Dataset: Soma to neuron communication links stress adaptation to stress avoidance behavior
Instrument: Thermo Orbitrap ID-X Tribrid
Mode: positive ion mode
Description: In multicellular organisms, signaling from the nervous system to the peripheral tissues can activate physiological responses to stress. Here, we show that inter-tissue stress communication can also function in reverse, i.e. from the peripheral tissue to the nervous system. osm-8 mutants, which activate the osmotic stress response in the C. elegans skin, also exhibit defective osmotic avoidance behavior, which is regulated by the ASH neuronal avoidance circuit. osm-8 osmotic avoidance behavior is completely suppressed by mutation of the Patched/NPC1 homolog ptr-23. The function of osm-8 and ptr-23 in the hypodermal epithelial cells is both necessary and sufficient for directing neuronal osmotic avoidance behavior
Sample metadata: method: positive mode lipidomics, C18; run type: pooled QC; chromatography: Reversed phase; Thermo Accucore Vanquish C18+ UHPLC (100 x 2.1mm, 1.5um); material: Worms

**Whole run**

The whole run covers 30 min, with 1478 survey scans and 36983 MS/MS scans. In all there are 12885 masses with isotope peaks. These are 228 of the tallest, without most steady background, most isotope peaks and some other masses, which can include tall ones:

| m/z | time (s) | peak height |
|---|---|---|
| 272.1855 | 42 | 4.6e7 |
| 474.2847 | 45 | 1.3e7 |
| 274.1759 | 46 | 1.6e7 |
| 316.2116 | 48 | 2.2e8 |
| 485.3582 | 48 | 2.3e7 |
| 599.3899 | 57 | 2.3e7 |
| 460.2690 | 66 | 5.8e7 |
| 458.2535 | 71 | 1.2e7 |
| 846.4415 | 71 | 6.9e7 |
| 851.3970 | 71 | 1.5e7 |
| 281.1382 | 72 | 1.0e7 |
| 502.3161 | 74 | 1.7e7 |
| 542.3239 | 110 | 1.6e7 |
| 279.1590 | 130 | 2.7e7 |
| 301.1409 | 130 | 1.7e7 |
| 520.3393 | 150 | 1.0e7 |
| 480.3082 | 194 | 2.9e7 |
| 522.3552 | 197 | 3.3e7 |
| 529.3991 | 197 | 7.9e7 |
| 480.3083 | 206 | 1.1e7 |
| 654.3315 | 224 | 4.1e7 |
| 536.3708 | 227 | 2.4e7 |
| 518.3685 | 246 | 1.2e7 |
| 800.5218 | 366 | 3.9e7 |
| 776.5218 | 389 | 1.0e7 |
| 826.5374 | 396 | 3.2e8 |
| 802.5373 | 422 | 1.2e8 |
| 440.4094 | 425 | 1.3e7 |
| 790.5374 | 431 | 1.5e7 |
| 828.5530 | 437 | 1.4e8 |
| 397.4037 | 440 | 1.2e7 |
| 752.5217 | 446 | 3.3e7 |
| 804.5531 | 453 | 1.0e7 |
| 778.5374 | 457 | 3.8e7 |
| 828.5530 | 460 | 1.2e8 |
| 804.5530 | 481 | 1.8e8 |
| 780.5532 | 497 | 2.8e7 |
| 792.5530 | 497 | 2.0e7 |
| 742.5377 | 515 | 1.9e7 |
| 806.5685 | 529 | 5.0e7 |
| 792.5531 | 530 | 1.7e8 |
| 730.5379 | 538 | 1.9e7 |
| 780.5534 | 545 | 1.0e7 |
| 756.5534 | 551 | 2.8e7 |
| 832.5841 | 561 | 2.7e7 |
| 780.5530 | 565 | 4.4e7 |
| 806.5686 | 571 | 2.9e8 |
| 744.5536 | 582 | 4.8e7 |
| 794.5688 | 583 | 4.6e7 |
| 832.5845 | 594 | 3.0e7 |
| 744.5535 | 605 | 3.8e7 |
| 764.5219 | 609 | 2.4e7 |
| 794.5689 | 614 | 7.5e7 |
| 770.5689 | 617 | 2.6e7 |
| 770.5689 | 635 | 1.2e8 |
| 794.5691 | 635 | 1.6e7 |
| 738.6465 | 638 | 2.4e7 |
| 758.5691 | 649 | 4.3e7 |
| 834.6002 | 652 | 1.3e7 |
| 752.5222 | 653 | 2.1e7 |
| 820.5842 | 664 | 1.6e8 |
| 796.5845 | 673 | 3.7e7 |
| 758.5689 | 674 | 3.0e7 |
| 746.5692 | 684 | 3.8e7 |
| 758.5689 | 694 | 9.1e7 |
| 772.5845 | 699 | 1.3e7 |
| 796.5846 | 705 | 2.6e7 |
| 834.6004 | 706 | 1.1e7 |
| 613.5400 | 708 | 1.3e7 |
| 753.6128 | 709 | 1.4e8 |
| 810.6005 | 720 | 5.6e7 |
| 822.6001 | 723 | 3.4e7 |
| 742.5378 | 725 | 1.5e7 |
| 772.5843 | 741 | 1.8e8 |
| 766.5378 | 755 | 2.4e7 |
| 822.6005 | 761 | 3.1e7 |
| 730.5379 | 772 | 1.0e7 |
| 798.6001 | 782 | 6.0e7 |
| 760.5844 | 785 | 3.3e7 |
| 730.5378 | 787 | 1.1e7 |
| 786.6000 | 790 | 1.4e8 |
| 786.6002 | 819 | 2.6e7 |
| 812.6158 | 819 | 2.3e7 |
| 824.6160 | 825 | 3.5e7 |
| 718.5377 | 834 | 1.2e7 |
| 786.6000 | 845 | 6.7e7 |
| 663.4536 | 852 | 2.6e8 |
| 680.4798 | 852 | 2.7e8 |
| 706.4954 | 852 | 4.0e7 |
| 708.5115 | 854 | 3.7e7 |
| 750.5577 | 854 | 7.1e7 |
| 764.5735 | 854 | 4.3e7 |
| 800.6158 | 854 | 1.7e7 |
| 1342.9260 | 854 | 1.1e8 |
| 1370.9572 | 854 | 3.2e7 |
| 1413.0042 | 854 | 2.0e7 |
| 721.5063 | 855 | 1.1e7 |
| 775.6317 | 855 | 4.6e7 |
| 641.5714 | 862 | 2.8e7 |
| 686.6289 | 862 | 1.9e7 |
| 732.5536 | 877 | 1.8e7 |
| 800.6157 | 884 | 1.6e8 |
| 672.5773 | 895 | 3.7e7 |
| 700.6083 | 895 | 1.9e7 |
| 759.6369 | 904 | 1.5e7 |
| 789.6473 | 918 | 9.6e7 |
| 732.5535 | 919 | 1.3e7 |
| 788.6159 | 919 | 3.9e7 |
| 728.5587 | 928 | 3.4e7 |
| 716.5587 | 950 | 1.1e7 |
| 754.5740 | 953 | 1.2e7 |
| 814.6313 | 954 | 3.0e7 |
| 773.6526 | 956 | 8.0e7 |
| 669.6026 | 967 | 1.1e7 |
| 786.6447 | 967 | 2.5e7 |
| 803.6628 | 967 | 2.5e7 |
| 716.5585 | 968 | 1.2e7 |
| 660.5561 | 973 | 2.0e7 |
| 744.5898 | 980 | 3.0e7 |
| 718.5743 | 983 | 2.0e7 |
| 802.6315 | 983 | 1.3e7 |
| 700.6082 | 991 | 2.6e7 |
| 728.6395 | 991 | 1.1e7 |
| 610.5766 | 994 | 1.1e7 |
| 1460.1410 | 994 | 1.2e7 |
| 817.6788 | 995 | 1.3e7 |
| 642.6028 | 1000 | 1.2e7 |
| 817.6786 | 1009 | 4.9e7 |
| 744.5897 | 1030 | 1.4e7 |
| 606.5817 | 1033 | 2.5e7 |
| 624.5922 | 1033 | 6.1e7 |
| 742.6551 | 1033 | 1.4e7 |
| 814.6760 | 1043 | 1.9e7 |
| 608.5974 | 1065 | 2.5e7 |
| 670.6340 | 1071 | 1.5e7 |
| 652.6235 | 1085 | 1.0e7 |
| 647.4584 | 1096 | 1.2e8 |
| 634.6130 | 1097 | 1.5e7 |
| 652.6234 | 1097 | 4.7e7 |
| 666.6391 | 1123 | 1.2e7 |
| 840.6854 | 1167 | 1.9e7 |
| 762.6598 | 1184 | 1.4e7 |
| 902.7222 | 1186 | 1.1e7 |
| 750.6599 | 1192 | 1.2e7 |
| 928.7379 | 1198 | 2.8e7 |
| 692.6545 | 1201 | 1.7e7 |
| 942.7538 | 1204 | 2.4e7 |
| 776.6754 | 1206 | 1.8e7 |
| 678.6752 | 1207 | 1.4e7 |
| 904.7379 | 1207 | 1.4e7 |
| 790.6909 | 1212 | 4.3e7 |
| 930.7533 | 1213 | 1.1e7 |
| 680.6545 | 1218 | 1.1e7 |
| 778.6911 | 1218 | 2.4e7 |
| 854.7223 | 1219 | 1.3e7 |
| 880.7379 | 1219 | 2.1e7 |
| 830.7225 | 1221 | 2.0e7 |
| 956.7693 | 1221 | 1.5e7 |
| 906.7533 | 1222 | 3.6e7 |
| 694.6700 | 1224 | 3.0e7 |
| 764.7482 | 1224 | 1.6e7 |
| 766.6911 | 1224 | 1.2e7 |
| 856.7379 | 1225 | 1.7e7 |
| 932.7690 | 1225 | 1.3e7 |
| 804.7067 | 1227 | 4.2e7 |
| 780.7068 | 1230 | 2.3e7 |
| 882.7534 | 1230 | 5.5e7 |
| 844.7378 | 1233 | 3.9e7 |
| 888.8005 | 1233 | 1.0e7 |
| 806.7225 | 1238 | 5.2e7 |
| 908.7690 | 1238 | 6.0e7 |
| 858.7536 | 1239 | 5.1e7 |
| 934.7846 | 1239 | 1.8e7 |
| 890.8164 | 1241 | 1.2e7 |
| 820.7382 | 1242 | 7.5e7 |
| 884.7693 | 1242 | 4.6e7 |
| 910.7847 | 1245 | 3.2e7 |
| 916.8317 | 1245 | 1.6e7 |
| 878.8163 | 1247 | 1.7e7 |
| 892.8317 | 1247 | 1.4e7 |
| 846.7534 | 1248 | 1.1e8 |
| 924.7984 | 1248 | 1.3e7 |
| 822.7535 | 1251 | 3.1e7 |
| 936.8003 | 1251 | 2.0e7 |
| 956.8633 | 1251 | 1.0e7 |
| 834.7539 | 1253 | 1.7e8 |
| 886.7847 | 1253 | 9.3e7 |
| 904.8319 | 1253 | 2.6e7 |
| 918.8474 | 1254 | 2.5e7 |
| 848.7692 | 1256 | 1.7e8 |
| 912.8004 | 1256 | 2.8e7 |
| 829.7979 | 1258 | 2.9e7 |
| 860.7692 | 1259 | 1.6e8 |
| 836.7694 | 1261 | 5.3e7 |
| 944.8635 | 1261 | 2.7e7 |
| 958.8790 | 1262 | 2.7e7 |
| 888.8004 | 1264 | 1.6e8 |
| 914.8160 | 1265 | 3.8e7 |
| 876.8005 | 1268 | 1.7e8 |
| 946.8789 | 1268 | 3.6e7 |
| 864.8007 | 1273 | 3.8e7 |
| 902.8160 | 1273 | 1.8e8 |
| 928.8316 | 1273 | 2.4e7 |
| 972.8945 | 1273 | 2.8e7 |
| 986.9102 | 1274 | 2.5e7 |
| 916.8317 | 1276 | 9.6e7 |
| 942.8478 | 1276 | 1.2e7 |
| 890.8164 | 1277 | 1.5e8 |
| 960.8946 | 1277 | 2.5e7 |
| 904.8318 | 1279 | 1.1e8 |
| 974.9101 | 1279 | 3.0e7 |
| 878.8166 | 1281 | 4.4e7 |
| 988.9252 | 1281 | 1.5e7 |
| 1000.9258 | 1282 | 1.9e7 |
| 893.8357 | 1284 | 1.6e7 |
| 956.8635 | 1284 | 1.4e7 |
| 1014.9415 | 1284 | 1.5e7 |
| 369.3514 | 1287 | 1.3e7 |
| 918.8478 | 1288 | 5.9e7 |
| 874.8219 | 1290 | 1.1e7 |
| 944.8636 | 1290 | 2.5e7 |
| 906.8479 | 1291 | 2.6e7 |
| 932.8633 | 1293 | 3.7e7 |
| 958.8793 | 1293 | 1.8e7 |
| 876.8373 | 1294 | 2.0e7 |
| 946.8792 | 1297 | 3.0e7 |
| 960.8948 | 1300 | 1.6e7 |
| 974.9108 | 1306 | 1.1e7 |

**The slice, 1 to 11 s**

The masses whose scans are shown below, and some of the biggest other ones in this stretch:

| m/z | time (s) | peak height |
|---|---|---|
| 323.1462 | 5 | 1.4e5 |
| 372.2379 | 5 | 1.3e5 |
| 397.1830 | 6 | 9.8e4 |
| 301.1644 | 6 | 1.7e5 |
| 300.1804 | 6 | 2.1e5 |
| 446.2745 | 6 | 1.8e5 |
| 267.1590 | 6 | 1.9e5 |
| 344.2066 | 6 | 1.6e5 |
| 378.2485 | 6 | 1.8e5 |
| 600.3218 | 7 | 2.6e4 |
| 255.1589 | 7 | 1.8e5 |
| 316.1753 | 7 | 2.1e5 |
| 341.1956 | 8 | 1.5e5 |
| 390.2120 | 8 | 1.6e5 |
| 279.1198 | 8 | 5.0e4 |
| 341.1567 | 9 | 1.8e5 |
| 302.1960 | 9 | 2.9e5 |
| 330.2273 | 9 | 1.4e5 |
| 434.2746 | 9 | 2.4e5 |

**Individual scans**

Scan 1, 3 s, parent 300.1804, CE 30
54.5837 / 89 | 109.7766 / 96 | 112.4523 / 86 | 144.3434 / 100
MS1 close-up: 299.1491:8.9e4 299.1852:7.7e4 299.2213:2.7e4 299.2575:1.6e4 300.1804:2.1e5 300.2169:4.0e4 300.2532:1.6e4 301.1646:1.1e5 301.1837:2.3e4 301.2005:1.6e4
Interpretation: Ion formula probably C15H26NO5+. This scan alone may not settle the call. Some main peaks are unassigned, so the spectrum may be mixed.

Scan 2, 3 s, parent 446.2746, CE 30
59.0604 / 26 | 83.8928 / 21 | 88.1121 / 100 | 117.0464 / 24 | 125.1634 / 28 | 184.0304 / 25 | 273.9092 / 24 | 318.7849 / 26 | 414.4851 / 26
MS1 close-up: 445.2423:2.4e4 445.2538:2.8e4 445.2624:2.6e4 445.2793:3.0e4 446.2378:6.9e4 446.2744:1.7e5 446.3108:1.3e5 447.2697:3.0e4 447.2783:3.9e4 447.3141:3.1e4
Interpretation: Ion formula probably C22H40NO8+. This scan alone may not settle the call. Some main peaks are unassigned, so the spectrum may be mixed. The spectrum may be mixed.

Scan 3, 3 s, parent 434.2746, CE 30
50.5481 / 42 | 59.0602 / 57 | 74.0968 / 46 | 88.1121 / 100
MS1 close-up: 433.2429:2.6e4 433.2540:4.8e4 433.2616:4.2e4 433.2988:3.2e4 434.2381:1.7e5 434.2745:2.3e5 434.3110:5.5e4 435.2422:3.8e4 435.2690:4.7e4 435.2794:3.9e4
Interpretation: Ion formula probably C21H40NO8+. This scan alone may not settle the call. The spectrum may be mixed.
Fragment ions:
  74.0968 C4H12N+
  88.1121 C5H14N+

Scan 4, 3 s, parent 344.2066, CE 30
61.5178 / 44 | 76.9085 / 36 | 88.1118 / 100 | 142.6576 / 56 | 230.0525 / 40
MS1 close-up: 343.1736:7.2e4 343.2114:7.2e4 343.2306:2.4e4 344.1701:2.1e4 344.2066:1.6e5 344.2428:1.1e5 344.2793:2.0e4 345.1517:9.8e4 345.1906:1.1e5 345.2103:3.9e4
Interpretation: Ion formula probably C17H30NO6+. This scan alone may not settle the call. Some main peaks are unassigned, so the spectrum may be mixed. The spectrum may be mixed.

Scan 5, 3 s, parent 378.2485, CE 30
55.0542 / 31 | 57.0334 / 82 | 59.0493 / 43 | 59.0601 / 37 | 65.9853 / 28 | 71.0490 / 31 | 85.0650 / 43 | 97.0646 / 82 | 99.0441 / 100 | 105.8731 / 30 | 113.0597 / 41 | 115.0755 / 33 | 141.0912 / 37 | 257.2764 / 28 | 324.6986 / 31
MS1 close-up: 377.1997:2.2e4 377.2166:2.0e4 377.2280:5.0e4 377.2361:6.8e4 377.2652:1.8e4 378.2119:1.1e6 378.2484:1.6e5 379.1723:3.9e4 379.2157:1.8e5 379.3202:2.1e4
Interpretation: The ion is C18H36NO7+. This scan alone may not settle the call. The spectrum may be mixed.
Fragment ions:
  55.0542 C4H7+
  57.0334 C3H5O+
  59.0493 C3H7O+
  71.0490 C4H7O+
  85.0650 C5H9O+
  97.0646 C6H9O+
  99.0441 C5H7O2+
  113.0597 C6H9O2+
  115.0755 C6H11O2+
  141.0912 C8H13O2+

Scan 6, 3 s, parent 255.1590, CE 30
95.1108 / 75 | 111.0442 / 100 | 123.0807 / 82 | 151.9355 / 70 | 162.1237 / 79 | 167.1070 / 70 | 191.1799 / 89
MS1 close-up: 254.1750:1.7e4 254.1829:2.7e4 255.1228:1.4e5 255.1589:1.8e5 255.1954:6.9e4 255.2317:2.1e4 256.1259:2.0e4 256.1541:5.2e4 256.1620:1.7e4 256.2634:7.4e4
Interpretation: Ion formula probably C14H23O4+. This scan alone may not settle the call. The spectrum may be mixed.
Fragment ions:
  111.0442 C6H7O2+
  123.0807 C8H11O+
  167.1070 C10H15O2+

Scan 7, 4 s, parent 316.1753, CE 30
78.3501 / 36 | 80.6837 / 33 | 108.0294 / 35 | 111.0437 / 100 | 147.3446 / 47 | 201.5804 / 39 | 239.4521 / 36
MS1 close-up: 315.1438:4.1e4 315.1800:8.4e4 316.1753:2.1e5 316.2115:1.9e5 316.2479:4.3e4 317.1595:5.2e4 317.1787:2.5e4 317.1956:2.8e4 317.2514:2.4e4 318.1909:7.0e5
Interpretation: The ion is C15H26NO6+. This scan alone may not settle the call. Some main peaks are unassigned, so the spectrum may be mixed. The spectrum may be mixed.

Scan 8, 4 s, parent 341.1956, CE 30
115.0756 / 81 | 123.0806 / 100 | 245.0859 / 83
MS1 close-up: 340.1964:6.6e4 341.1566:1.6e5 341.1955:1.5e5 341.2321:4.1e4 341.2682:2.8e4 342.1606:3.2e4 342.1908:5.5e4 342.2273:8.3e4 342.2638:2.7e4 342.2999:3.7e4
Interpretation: Ion formula probably C18H29O6+. This scan alone may not settle the call. The spectrum may be mixed.
Fragment ions:
  115.0756 C6H11O2+
  123.0806 C8H11O+

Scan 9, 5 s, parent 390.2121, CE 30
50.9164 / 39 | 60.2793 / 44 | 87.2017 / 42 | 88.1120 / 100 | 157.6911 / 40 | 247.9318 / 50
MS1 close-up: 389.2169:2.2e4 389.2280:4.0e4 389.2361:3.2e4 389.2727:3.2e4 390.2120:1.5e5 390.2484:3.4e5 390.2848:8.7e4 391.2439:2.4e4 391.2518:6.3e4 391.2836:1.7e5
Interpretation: Ion formula probably C18H32NO8+. This scan alone may not settle the call. Some main peaks are unassigned, so the spectrum may be mixed. The spectrum may be mixed.

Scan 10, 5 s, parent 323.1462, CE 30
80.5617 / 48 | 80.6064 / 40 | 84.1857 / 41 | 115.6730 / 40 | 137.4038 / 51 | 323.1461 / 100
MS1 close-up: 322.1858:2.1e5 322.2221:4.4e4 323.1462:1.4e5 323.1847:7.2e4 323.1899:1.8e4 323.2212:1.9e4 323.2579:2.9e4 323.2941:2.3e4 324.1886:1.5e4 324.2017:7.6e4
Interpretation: Ion formula probably C15H24NaO6+. Another ion of the same compound would help confirm this. Some main peaks are unassigned, so the spectrum may be mixed. The spectrum may be mixed.

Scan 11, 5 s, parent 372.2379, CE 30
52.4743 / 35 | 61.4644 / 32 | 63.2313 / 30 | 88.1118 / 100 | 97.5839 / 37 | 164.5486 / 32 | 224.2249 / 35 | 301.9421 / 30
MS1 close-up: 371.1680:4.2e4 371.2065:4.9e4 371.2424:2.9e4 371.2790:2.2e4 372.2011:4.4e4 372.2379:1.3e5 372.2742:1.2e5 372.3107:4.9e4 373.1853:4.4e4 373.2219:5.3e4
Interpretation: Ion formula probably C19H34NO6+. Another ion of the same compound would help confirm this. Some main peaks are unassigned, so the spectrum may be mixed. The spectrum may be mixed.

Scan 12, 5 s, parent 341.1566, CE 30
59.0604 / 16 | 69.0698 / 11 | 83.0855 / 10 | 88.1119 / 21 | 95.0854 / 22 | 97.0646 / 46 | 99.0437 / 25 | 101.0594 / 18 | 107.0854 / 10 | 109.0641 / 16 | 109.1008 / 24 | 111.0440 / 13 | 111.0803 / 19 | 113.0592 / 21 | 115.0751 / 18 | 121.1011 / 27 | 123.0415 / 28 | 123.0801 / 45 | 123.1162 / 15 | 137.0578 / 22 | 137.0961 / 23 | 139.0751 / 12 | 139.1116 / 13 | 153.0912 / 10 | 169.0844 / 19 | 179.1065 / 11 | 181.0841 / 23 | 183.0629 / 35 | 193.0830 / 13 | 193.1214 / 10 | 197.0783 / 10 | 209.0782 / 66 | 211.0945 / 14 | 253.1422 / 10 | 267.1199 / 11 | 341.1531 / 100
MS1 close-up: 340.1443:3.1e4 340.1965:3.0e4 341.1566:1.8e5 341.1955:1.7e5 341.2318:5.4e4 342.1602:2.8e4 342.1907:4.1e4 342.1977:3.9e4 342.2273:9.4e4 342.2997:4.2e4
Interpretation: Small ions: 139.1116 C9H15O+, 139.0751 C8H11O2+, 137.0961 C9H13O+, 123.1162 C9H15+, 123.0801 C8H11O+, 121.1011 C9H13+, 115.0751 C6H11O2+, 113.0592 C6H9O2+, 111.0803 C7H11O+, 111.0440 C6H7O2+, 109.1008 C8H13+, 109.0641 C7H9O+, 107.0854 C8H11+, 101.0594 C5H9O2+, 99.0437 C5H7O2+, 97.0646 C6H9O+, 95.0854 C7H11+, 88.1119 C5H14N+, 83.0855 C6H11+, 69.0698 C5H9+, 59.0604 C2H7N2+. Formula candidates: C13H21N6O5+, score 0.42. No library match. The spectrum may be mixed.

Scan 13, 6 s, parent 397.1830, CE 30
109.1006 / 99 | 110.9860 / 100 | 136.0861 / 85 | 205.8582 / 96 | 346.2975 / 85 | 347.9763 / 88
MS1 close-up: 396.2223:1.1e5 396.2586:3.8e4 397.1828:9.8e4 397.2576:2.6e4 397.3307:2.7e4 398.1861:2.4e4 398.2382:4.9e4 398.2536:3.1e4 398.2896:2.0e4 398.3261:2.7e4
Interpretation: The ion is C18H30NaO8+. Another ion of the same compound would help confirm this. Some main peaks are unassigned, so the spectrum may be mixed.

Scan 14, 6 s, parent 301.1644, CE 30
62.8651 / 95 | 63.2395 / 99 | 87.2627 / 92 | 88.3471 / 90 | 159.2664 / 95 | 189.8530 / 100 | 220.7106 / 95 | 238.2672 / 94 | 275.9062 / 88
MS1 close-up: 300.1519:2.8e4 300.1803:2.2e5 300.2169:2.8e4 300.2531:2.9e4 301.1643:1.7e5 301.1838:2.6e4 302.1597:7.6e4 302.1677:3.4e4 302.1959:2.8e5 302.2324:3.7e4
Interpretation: Ion formula probably C15H25O6+. This scan alone may not settle the call. Some main peaks are unassigned, so the spectrum may be mixed.

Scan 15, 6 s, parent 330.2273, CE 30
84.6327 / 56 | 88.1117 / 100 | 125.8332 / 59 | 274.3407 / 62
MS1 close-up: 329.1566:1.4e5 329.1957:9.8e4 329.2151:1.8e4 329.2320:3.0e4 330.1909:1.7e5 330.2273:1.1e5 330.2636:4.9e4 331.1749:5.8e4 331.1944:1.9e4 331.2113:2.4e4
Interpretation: Ion formula probably C17H32NO5+. Some main peaks are unassigned, so the spectrum may be mixed. The spectrum may be mixed.

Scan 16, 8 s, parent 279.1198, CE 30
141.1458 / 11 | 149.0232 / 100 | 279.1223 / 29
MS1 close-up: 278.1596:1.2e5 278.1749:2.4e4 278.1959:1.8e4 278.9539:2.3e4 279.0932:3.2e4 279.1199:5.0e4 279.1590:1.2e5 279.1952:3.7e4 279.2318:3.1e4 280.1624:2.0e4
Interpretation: Ion formula probably C13H20NaO5+. Another ion of the same compound would help confirm this. The spectrum may be mixed.
Fragment ions:
  149.0232 C8H5O3+
  279.1223 C13H20NaO5+ precursor

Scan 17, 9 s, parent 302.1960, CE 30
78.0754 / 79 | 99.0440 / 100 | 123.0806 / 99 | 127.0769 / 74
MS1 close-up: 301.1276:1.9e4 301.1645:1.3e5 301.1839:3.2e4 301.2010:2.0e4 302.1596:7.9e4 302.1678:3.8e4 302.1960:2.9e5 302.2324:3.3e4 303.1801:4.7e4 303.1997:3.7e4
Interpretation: The ion is C15H28NO5+.
Fragment ions:
  99.0440 C5H7O2+
  123.0806 C8H11O+

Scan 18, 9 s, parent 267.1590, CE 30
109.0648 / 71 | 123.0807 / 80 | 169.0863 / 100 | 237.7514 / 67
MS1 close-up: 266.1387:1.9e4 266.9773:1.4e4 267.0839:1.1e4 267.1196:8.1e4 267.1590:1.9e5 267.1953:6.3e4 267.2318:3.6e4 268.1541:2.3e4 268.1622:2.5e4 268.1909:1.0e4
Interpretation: The ion is C15H23O4+.
Fragment ions:
  109.0648 C7H9O+
  123.0807 C8H11O+
  169.0863 C9H13O3+

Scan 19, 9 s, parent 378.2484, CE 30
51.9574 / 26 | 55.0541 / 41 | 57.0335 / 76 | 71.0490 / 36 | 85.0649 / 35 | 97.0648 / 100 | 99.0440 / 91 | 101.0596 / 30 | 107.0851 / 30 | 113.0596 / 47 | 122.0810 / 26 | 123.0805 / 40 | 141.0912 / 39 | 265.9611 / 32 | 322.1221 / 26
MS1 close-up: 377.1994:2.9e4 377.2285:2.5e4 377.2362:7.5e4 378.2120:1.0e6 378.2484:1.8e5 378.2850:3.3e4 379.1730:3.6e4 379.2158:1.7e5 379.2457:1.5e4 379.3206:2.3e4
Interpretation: The ion is C18H36NO7+.
Fragment ions:
  55.0541 C4H7+
  57.0335 C3H5O+
  71.0490 C4H7O+
  85.0649 C5H9O+
  97.0648 C6H9O+
  99.0440 C5H7O2+
  101.0596 C5H9O2+
  107.0851 C8H11+
  113.0596 C6H9O2+
  123.0805 C8H11O+
  141.0912 C8H13O2+

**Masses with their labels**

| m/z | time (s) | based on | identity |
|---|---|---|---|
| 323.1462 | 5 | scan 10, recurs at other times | tentatively C15H24NaO6+ (the spectrum may be mixed) (perhaps background, or a peak's tail) |
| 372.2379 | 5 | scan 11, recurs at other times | tentatively C19H34NO6+ (the spectrum may be mixed) (perhaps background, or a peak's tail) |
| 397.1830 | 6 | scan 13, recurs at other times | probably C18H30NaO8+ (the spectrum may be mixed) (perhaps background, or a peak's tail) |
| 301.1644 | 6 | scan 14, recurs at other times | tentatively C15H25O6+ (the spectrum may be mixed) (perhaps background, or a peak's tail) |
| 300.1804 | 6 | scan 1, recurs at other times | tentatively C15H26NO5+ (the spectrum may be mixed) (perhaps background, or a peak's tail) |
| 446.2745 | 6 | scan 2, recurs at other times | tentatively C22H40NO8+ (the spectrum may be mixed) (perhaps background, or a peak's tail) |
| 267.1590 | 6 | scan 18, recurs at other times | C15H23O4+ (perhaps background, or a peak's tail) |
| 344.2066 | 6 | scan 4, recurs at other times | tentatively C17H30NO6+ (the spectrum may be mixed) (perhaps background, or a peak's tail) |
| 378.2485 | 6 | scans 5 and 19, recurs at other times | probably C18H36NO7+ (the spectrum may be mixed) (perhaps background, or a peak's tail) |
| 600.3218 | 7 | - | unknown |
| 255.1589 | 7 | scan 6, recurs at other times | tentatively C14H23O4+ (the spectrum may be mixed) (perhaps background, or a peak's tail) |
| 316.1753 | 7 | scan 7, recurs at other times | probably C15H26NO6+ (the spectrum may be mixed) (perhaps background, or a peak's tail) |
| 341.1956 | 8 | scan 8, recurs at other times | tentatively C18H29O6+ (the spectrum may be mixed) (perhaps background, or a peak's tail) |
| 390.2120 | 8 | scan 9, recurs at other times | tentatively C18H32NO8+ (the spectrum may be mixed) (perhaps background, or a peak's tail) |
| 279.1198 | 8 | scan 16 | tentatively C13H20NaO5+ (the spectrum may be mixed) |
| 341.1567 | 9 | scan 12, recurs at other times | unknown (perhaps background, or a peak's tail) |
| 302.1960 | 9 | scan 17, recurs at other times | C15H28NO5+ (perhaps background, or a peak's tail) |
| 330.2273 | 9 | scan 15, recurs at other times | tentatively C17H32NO5+ (the spectrum may be mixed) (perhaps background, or a peak's tail) |
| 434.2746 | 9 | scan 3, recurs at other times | tentatively C21H40NO8+ (the spectrum may be mixed) (perhaps background, or a peak's tail) |